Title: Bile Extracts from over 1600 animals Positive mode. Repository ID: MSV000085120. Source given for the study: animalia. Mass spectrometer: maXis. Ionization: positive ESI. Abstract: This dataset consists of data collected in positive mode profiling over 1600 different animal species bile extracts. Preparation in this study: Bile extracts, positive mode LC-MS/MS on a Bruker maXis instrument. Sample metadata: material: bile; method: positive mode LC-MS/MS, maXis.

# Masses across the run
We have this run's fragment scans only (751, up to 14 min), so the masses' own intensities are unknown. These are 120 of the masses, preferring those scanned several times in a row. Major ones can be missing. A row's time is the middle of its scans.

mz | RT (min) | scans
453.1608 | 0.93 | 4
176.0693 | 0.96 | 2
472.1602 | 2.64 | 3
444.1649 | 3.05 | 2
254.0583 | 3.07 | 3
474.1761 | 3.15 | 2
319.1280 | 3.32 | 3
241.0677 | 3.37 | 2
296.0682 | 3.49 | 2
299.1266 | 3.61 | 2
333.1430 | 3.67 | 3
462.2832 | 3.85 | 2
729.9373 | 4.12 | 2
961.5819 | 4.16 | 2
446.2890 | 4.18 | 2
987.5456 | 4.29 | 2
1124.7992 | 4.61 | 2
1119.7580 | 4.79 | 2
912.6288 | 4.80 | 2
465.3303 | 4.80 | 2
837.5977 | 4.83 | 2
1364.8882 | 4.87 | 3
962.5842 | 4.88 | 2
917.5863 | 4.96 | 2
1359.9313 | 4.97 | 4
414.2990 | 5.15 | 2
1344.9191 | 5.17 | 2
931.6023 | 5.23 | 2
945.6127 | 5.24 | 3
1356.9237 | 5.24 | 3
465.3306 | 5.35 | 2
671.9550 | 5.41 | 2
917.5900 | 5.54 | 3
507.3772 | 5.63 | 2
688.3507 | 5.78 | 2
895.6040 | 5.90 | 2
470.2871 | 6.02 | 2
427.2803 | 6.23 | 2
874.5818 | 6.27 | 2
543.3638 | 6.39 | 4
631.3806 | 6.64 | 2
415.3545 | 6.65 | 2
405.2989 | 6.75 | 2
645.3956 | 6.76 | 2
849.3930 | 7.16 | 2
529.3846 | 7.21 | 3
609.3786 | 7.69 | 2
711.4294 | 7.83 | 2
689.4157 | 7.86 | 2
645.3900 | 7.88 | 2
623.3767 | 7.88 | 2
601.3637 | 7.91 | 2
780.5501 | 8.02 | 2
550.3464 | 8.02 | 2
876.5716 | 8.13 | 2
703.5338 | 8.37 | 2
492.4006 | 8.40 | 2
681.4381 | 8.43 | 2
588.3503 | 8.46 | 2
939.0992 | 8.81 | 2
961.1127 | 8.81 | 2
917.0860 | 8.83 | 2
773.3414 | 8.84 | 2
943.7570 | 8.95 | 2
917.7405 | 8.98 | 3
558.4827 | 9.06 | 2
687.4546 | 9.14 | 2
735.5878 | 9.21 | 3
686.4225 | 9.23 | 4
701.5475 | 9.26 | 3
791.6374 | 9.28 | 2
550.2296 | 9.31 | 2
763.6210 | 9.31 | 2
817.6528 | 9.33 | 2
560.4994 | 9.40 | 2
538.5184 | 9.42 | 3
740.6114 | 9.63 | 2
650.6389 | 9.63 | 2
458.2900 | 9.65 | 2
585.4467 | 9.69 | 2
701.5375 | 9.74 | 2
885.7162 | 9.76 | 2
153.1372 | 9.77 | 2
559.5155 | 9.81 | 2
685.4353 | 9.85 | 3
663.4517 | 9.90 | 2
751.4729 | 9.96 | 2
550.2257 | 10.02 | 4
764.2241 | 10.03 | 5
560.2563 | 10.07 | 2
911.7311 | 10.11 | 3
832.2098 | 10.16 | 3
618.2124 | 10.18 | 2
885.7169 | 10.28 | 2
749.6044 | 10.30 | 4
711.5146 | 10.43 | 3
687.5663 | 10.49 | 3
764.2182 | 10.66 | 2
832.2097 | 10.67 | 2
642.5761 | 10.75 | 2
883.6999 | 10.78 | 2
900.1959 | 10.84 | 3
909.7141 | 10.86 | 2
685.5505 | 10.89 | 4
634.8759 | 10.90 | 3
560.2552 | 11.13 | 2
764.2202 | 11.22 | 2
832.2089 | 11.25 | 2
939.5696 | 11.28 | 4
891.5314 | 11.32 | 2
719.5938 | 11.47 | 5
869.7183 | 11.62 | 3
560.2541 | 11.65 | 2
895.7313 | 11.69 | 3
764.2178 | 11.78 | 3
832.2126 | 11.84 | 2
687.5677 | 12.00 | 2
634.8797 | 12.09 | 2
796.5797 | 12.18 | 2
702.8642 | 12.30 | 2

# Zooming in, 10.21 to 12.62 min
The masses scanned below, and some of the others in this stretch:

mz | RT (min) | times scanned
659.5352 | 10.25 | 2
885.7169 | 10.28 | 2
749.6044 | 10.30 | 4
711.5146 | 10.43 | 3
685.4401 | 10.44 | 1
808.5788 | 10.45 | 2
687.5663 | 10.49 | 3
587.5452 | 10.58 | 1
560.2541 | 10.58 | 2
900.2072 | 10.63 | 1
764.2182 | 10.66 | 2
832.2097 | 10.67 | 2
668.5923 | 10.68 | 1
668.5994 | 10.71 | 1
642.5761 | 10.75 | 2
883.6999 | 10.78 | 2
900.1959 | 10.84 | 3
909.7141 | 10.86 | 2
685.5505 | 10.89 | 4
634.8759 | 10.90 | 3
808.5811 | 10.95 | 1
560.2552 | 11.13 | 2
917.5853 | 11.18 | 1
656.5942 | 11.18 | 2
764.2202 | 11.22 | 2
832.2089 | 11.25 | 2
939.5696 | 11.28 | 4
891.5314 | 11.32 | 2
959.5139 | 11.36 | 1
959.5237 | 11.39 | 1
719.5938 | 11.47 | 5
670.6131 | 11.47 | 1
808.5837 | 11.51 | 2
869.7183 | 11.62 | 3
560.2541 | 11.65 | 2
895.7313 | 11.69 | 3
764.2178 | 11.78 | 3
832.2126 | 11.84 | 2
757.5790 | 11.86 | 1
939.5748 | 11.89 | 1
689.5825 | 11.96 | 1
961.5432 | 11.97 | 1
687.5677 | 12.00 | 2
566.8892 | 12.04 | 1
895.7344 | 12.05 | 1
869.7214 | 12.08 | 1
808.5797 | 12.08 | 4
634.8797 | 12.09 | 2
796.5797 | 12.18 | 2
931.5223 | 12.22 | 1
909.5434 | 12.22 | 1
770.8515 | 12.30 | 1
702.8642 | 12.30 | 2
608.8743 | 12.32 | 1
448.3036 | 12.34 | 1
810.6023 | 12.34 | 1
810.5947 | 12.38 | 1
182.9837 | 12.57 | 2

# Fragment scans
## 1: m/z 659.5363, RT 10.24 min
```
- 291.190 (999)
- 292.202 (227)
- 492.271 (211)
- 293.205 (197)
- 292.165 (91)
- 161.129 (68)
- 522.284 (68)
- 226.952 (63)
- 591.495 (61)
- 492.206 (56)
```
Ion formula probably C40H76KO4+. Another ion of the same compound would help confirm this. Some main peaks are unassigned, so the spectrum may be mixed.

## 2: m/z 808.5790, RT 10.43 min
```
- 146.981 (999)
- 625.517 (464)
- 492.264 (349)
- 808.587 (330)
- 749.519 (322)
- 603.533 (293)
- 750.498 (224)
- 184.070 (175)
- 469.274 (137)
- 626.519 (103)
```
Ion formula probably C46H83NO8P+.

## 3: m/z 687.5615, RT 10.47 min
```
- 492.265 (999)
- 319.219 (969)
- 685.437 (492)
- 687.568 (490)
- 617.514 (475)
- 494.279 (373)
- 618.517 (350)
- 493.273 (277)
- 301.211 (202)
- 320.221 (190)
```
Ion formula probably C42H80KO4+. Another ion of the same compound would help confirm this. Some main peaks are unassigned, so the spectrum may be mixed.

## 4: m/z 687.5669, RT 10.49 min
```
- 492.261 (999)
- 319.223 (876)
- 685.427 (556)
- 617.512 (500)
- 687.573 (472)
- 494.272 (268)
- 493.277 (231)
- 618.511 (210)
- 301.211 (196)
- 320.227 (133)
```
Ion formula probably C42H80KO4+. Another ion of the same compound would help confirm this. Some main peaks are unassigned, so the spectrum may be mixed.

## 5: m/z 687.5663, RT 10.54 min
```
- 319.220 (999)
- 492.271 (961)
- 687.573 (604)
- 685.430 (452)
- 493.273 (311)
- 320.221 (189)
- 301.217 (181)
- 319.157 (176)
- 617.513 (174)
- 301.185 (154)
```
Ion formula probably C42H80KO4+. Another ion of the same compound would help confirm this. Some main peaks are unassigned, so the spectrum may be mixed.

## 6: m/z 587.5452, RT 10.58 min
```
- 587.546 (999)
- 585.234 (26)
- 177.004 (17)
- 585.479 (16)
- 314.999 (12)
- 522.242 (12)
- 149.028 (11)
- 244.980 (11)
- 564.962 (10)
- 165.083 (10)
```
Reads as inorganic or metal-containing ion. This scan alone may not settle the call. (p = 0.78)

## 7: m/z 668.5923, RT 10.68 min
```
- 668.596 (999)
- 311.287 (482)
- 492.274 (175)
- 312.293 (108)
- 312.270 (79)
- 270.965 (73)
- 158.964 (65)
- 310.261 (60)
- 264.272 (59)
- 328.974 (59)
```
Ion formula probably C44H78NO3+. This scan alone may not settle the call.

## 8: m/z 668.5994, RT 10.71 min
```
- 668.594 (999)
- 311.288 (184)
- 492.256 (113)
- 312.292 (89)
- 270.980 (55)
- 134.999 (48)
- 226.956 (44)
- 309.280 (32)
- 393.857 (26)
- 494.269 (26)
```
Ion formula probably C44H78NO3+. This scan alone may not settle the call.

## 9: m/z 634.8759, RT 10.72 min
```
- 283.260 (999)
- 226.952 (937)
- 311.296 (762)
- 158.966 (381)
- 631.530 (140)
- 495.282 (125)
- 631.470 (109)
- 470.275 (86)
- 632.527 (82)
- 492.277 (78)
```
Reads as salt cluster ion. (p = 0.80)

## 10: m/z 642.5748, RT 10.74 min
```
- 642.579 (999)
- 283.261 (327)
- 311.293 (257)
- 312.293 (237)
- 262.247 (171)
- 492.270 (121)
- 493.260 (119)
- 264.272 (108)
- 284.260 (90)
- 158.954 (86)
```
Ion formula probably C42H76NO3+. This scan alone may not settle the call.

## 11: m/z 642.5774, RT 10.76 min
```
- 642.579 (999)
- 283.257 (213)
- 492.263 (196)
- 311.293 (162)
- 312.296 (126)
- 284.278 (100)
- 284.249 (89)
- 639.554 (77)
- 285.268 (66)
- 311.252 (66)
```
Ion formula probably C42H76NO3+. This scan alone may not settle the call.

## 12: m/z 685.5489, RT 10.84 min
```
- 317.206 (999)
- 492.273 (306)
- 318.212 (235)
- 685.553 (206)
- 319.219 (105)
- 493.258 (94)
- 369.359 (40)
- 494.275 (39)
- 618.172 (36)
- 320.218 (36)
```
Likely formula C45H74O3 ([M+Na]+, ion C45H74NaO3+). (p = 0.78)

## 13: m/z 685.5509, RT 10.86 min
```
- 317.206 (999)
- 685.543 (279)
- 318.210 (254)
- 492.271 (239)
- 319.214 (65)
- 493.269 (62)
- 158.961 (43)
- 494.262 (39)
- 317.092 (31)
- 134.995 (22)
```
Likely formula C45H74O3 ([M+Na]+, ion C45H74NaO3+). This scan alone may not settle the call. (p = 0.76).
Annotated peaks: 317.206 = C18H30NaO3+ | 685.543 = C45H74NaO3+ precursor

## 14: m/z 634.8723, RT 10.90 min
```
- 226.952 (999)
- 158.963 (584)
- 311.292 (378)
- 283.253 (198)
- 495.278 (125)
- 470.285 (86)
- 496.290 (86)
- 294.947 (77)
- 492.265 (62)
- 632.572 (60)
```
Reads as salt cluster ion. (p = 0.80)

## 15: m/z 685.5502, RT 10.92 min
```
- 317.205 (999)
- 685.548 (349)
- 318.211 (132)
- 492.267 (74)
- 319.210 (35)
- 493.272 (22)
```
[M+Na]+ of C45H74O3; a weak lead is CCCc1oc(CCCCCCCCC(=O)OC2CCC3(C)C(=CCC4C3CCC3(C)C(C(C)CCCC(C)C)CCC43)C2)c(C)c1C or something close to it. (p = 0.51).
Annotated peaks: 317.205 = C18H30NaO3+ | 685.548 = C45H74NaO3+ precursor

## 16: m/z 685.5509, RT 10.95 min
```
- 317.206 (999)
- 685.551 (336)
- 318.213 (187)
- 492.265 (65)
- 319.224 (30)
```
Likely formula C45H74O3 ([M+Na]+, ion C45H74NaO3+). (p = 0.82)

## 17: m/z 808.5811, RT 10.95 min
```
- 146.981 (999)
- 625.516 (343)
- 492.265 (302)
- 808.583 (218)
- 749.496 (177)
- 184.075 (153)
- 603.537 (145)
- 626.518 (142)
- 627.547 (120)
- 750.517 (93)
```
Ion formula probably C46H83NO8P+. (p = 0.61). Class: Glycerophospholipids.
Annotated peaks: 184.075 = C12H10NO+ | 492.265 = C23H43NO8P+ | 603.537 = C39H71O4+ | 808.583 = C46H83NO8P+ precursor

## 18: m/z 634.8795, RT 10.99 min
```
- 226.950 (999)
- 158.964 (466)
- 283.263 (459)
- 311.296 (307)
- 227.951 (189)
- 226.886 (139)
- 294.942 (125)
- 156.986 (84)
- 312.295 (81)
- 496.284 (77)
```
Reads as salt cluster ion. (p = 0.80)

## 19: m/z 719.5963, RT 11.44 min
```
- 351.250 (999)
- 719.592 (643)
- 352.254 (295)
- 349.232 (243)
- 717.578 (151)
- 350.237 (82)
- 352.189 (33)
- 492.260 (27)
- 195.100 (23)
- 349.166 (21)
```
Ion formula probably C46H80NaO4+. (p = 0.69). Class: Steroids and steroid derivatives.
Annotated peaks: 349.232 = C19H34NaO4+ | 719.592 = C46H80NaO4+ precursor

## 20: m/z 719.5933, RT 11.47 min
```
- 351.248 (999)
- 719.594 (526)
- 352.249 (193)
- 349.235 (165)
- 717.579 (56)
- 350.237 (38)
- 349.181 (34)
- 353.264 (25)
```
Ion formula probably C46H80NaO4+. (p = 0.69) Class: Steroids and steroid derivatives.

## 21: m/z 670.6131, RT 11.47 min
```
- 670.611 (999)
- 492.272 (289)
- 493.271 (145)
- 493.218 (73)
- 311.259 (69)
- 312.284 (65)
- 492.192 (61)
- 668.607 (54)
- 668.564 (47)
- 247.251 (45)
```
Ion formula probably C44H80NO3+. This scan alone may not settle the call.

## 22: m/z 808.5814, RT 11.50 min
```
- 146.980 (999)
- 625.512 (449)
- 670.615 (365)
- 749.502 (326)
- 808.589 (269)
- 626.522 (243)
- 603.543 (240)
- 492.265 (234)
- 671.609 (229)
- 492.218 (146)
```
A weak lead: PC O-36:3;O, C44H84NO8P, [M+Na]+. (p = 0.59).
Annotated peaks: 146.980 = C2H5NaO4P+ | 749.502 = C41H75NaO8P+ (loss of C3H9N)

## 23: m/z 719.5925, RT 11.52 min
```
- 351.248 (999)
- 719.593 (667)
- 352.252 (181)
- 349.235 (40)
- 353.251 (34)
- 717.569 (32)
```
Formula candidates: C41H84O7P+, score 0.39. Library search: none.

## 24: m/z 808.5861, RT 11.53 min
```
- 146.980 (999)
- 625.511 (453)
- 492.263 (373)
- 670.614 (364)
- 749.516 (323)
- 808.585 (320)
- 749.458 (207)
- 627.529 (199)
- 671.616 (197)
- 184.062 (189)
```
Ion formula probably C46H83NO8P+. This scan alone may not settle the call.

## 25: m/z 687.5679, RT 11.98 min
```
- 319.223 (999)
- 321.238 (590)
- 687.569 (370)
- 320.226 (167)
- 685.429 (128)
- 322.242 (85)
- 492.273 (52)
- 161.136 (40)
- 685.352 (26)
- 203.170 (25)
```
Likely the lipid CE 18:2;O (C45H76O3, [M+Na]+). (p = 0.79)

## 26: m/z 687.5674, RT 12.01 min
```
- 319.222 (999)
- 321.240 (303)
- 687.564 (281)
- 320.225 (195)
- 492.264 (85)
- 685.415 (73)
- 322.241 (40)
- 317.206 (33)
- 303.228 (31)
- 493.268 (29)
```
Likely the lipid CE 18:2;O (C45H76O3, [M+Na]+). (p = 0.77).
Annotated peaks: 319.222 = C18H32NaO3+ | 687.564 = C45H76NaO3+ precursor

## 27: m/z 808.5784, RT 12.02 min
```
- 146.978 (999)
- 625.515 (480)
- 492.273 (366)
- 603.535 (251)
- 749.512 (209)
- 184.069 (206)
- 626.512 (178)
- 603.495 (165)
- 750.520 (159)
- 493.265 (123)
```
Ion formula probably C44H84NNaO8P+. (p = 0.66).
Annotated peaks: 492.273 = C23H43NO8P+ | 493.265 = C25H43NaO6P+ | 749.512 = C41H75NaO8P+ (loss of C3H9N)

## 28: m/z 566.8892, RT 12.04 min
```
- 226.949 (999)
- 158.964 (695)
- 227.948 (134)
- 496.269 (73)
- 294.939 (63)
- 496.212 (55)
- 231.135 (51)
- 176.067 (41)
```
Reads as salt cluster ion. (p = 0.80)

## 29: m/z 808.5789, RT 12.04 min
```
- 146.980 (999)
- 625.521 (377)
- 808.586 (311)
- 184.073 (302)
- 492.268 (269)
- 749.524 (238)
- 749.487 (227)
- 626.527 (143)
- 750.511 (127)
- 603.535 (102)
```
Ion formula C46H83NO8P+; adduct and structure open. This scan alone may not settle the call. (p = 0.92).
Annotated peaks: 184.073 = C5H15NO4P+ | 492.268 = C23H43NO8P+ | 603.535 = C39H71O4+ | 625.521 = C41H69O4+ (loss of C5H14NO4P) | 808.586 = C46H83NO8P+ precursor

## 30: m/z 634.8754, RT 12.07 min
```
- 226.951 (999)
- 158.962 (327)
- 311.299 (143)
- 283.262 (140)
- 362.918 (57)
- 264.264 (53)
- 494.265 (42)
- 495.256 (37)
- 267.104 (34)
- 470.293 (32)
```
Reads as salt cluster ion. (p = 0.80)

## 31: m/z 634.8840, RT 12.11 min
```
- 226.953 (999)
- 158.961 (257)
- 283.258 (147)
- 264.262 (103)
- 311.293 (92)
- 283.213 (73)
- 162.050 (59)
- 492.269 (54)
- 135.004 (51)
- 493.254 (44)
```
Reads as inorganic or metal-containing ion. This scan alone may not settle the call. (p = 0.78)

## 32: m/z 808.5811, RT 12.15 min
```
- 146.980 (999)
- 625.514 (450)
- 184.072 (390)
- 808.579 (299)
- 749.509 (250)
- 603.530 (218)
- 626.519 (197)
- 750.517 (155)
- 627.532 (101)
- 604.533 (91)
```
Ion formula C44H84NNaO8P+; adduct and structure open. (p = 0.95).
Annotated peaks: 146.980 = C2H5NaO4P+ | 749.509 = C41H75NaO8P+ (loss of C3H9N) | 808.579 = C44H84NNaO8P+ precursor

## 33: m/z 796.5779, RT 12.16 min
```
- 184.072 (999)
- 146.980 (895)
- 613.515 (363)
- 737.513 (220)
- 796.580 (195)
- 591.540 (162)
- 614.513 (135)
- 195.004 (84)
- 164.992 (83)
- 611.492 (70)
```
Likely formula C45H82NO8P ([M+H]+, ion C45H83NO8P+). This scan alone may not settle the call. (p = 0.74).
Annotated peaks: 164.992 = C4H6O5P+ | 184.072 = C5H15NO4P+ | 195.004 = C5H8O6P+ | 591.540 = C35H76O4P+ | 611.492 = C33H72O7P+ (loss of C12H11NO) | 613.515 = C40H69O4+ (loss of C5H14NO4P) | 614.513 = C39H68NO4+ (loss of C6H15O4P) | 737.513 = C42H74O8P+ (loss of C3H9N) | 796.580 = C45H83NO8P+ precursor

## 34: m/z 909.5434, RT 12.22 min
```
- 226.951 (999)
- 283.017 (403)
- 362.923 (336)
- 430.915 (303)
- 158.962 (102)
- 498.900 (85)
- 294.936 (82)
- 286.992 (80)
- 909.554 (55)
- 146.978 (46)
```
Ion formula C47H83NaO13P+; adduct and structure open. Some main peaks are unassigned, so the spectrum may be mixed.

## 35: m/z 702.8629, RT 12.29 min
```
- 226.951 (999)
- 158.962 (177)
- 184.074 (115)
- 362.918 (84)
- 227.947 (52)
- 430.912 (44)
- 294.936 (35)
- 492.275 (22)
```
Reads as salt cluster ion. This scan alone may not settle the call. (p = 0.79)

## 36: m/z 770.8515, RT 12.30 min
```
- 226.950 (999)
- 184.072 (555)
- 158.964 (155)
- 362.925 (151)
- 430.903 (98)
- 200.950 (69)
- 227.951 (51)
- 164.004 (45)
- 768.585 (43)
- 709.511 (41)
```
Reads as salt cluster ion. This scan alone may not settle the call. (p = 0.88)

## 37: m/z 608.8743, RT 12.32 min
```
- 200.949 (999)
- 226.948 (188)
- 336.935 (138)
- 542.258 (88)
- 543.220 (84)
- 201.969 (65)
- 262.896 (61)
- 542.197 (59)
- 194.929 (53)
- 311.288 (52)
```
Reads as inorganic or metal-containing ion. This scan alone may not settle the call. (p = 0.78)

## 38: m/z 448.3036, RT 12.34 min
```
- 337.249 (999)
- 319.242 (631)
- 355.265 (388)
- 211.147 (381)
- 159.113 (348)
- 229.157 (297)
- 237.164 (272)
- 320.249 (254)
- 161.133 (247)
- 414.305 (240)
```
[M+H]+ of C26H41NO5; a weak lead is 7-oxo-glycolithocholate, CC(CCC(=O)NCC(=O)O)C1CCC2C3C(=O)CC4CC(O)CCC4(C)C3CCC12C or something close to it. (p = 0.52).
Candidates for C26H41NO5 [M+H]+, with the chance of each: 37% 7-oxo-glycolithocholate, CC(CCC(=O)NCC(=O)O)C1CCC2C3C(=O)CC4CC(O)CCC4(C)C3CCC12C | 63% other
Annotated peaks: 161.133 = C12H17+ | 211.147 = C16H19+ | 229.157 = C16H21O+ | 237.164 = C18H21+ | 319.242 = C24H31+ | 337.249 = C24H33O+

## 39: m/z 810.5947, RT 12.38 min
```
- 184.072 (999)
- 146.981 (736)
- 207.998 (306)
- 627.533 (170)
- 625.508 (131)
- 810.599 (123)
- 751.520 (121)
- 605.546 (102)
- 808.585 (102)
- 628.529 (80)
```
Likely the lipid PC 38:4 (C46H84NO8P, [M+H]+). (p = 0.75).
Annotated peaks: 184.072 = C5H15NO4P+ | 207.998 = C5H7NO6P+ | 605.546 = C39H73O4+ | 625.508 = C34H74O7P+ (loss of C12H11NO) | 627.533 = C41H71O4+ (loss of C5H14NO4P) | 628.529 = C40H70NO4+ (loss of C6H15O4P) | 751.520 = C43H76O8P+ (loss of C3H9N) | 810.599 = C46H85NO8P+ precursor

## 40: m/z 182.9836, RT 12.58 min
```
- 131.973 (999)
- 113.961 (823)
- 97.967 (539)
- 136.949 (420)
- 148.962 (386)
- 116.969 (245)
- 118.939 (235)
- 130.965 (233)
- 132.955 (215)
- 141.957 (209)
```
Reads as inorganic or metal-containing ion. (p = 0.80)

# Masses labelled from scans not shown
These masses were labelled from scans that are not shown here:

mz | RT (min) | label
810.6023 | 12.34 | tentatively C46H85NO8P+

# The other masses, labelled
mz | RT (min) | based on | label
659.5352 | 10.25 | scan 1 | tentatively C40H76KO4+ (the spectrum may be mixed)
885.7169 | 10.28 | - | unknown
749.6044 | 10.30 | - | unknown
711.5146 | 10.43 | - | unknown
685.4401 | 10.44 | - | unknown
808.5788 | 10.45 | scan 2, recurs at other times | tentatively C46H83NO8P+ (perhaps background, or a peak's tail)
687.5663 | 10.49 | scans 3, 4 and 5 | tentatively C42H80KO4+ (the spectrum may be mixed)
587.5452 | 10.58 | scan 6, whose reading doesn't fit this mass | unknown
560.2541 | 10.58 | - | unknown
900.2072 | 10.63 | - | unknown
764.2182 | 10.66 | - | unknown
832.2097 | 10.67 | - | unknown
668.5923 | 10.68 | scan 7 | tentatively C44H78NO3+
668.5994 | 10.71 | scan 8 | tentatively C44H78NO3+
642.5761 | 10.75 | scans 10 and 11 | tentatively C42H76NO3+
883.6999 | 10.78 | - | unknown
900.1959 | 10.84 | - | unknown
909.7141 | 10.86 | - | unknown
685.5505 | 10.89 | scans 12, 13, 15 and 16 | tentatively CCCc1oc(CCCCCCCCC(=O)OC2CCC3(C)C(=CCC4C3CCC3(C)C(C(C)CCCC(C)C)CCC43)C2)c(C)c1C or an isomer, C45H74O3 [M+Na]+
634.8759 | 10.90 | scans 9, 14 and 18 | probably a salt cluster ion
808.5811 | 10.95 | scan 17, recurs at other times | tentatively C46H83NO8P+ (perhaps background, or a peak's tail)
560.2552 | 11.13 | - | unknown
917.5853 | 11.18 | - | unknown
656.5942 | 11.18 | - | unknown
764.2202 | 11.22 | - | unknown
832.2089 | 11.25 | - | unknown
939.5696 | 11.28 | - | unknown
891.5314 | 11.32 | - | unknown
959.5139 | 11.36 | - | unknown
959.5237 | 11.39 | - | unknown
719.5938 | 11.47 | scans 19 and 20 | tentatively C46H80NaO4+
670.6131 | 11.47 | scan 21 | tentatively C44H80NO3+
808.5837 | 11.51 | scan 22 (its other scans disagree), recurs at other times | tentatively PC O-36:3;O, C44H84NO8P [M+Na]+ (perhaps background, or a peak's tail)
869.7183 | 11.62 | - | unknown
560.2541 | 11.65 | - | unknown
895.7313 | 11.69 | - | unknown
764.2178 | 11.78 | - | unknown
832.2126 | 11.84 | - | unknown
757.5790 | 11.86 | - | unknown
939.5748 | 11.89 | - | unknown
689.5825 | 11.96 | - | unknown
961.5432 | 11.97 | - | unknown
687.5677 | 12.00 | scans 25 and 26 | likely CE 18:2;O, C45H76O3 [M+Na]+
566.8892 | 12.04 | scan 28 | probably a salt cluster ion
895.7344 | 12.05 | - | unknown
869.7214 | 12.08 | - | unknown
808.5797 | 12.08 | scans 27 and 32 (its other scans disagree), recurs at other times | tentatively C44H84NNaO8P+ (perhaps background, or a peak's tail)
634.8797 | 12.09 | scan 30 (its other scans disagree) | probably a salt cluster ion
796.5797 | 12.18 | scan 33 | probably C45H82NO8P [M+H]+
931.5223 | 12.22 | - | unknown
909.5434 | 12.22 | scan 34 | probably C47H83NaO13P+ (the spectrum may be mixed)
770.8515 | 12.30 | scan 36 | probably a salt cluster ion
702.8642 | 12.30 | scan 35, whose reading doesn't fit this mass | unknown
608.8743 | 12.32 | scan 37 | probably an inorganic or metal-containing ion
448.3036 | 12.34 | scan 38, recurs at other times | tentatively 7-oxo-glycolithocholate or an isomer, C26H41NO5 [M+H]+ (perhaps background, or a peak's tail)
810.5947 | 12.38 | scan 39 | likely PC 38:4, C46H84NO8P [M+H]+
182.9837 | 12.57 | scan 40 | probably an inorganic or metal-containing ion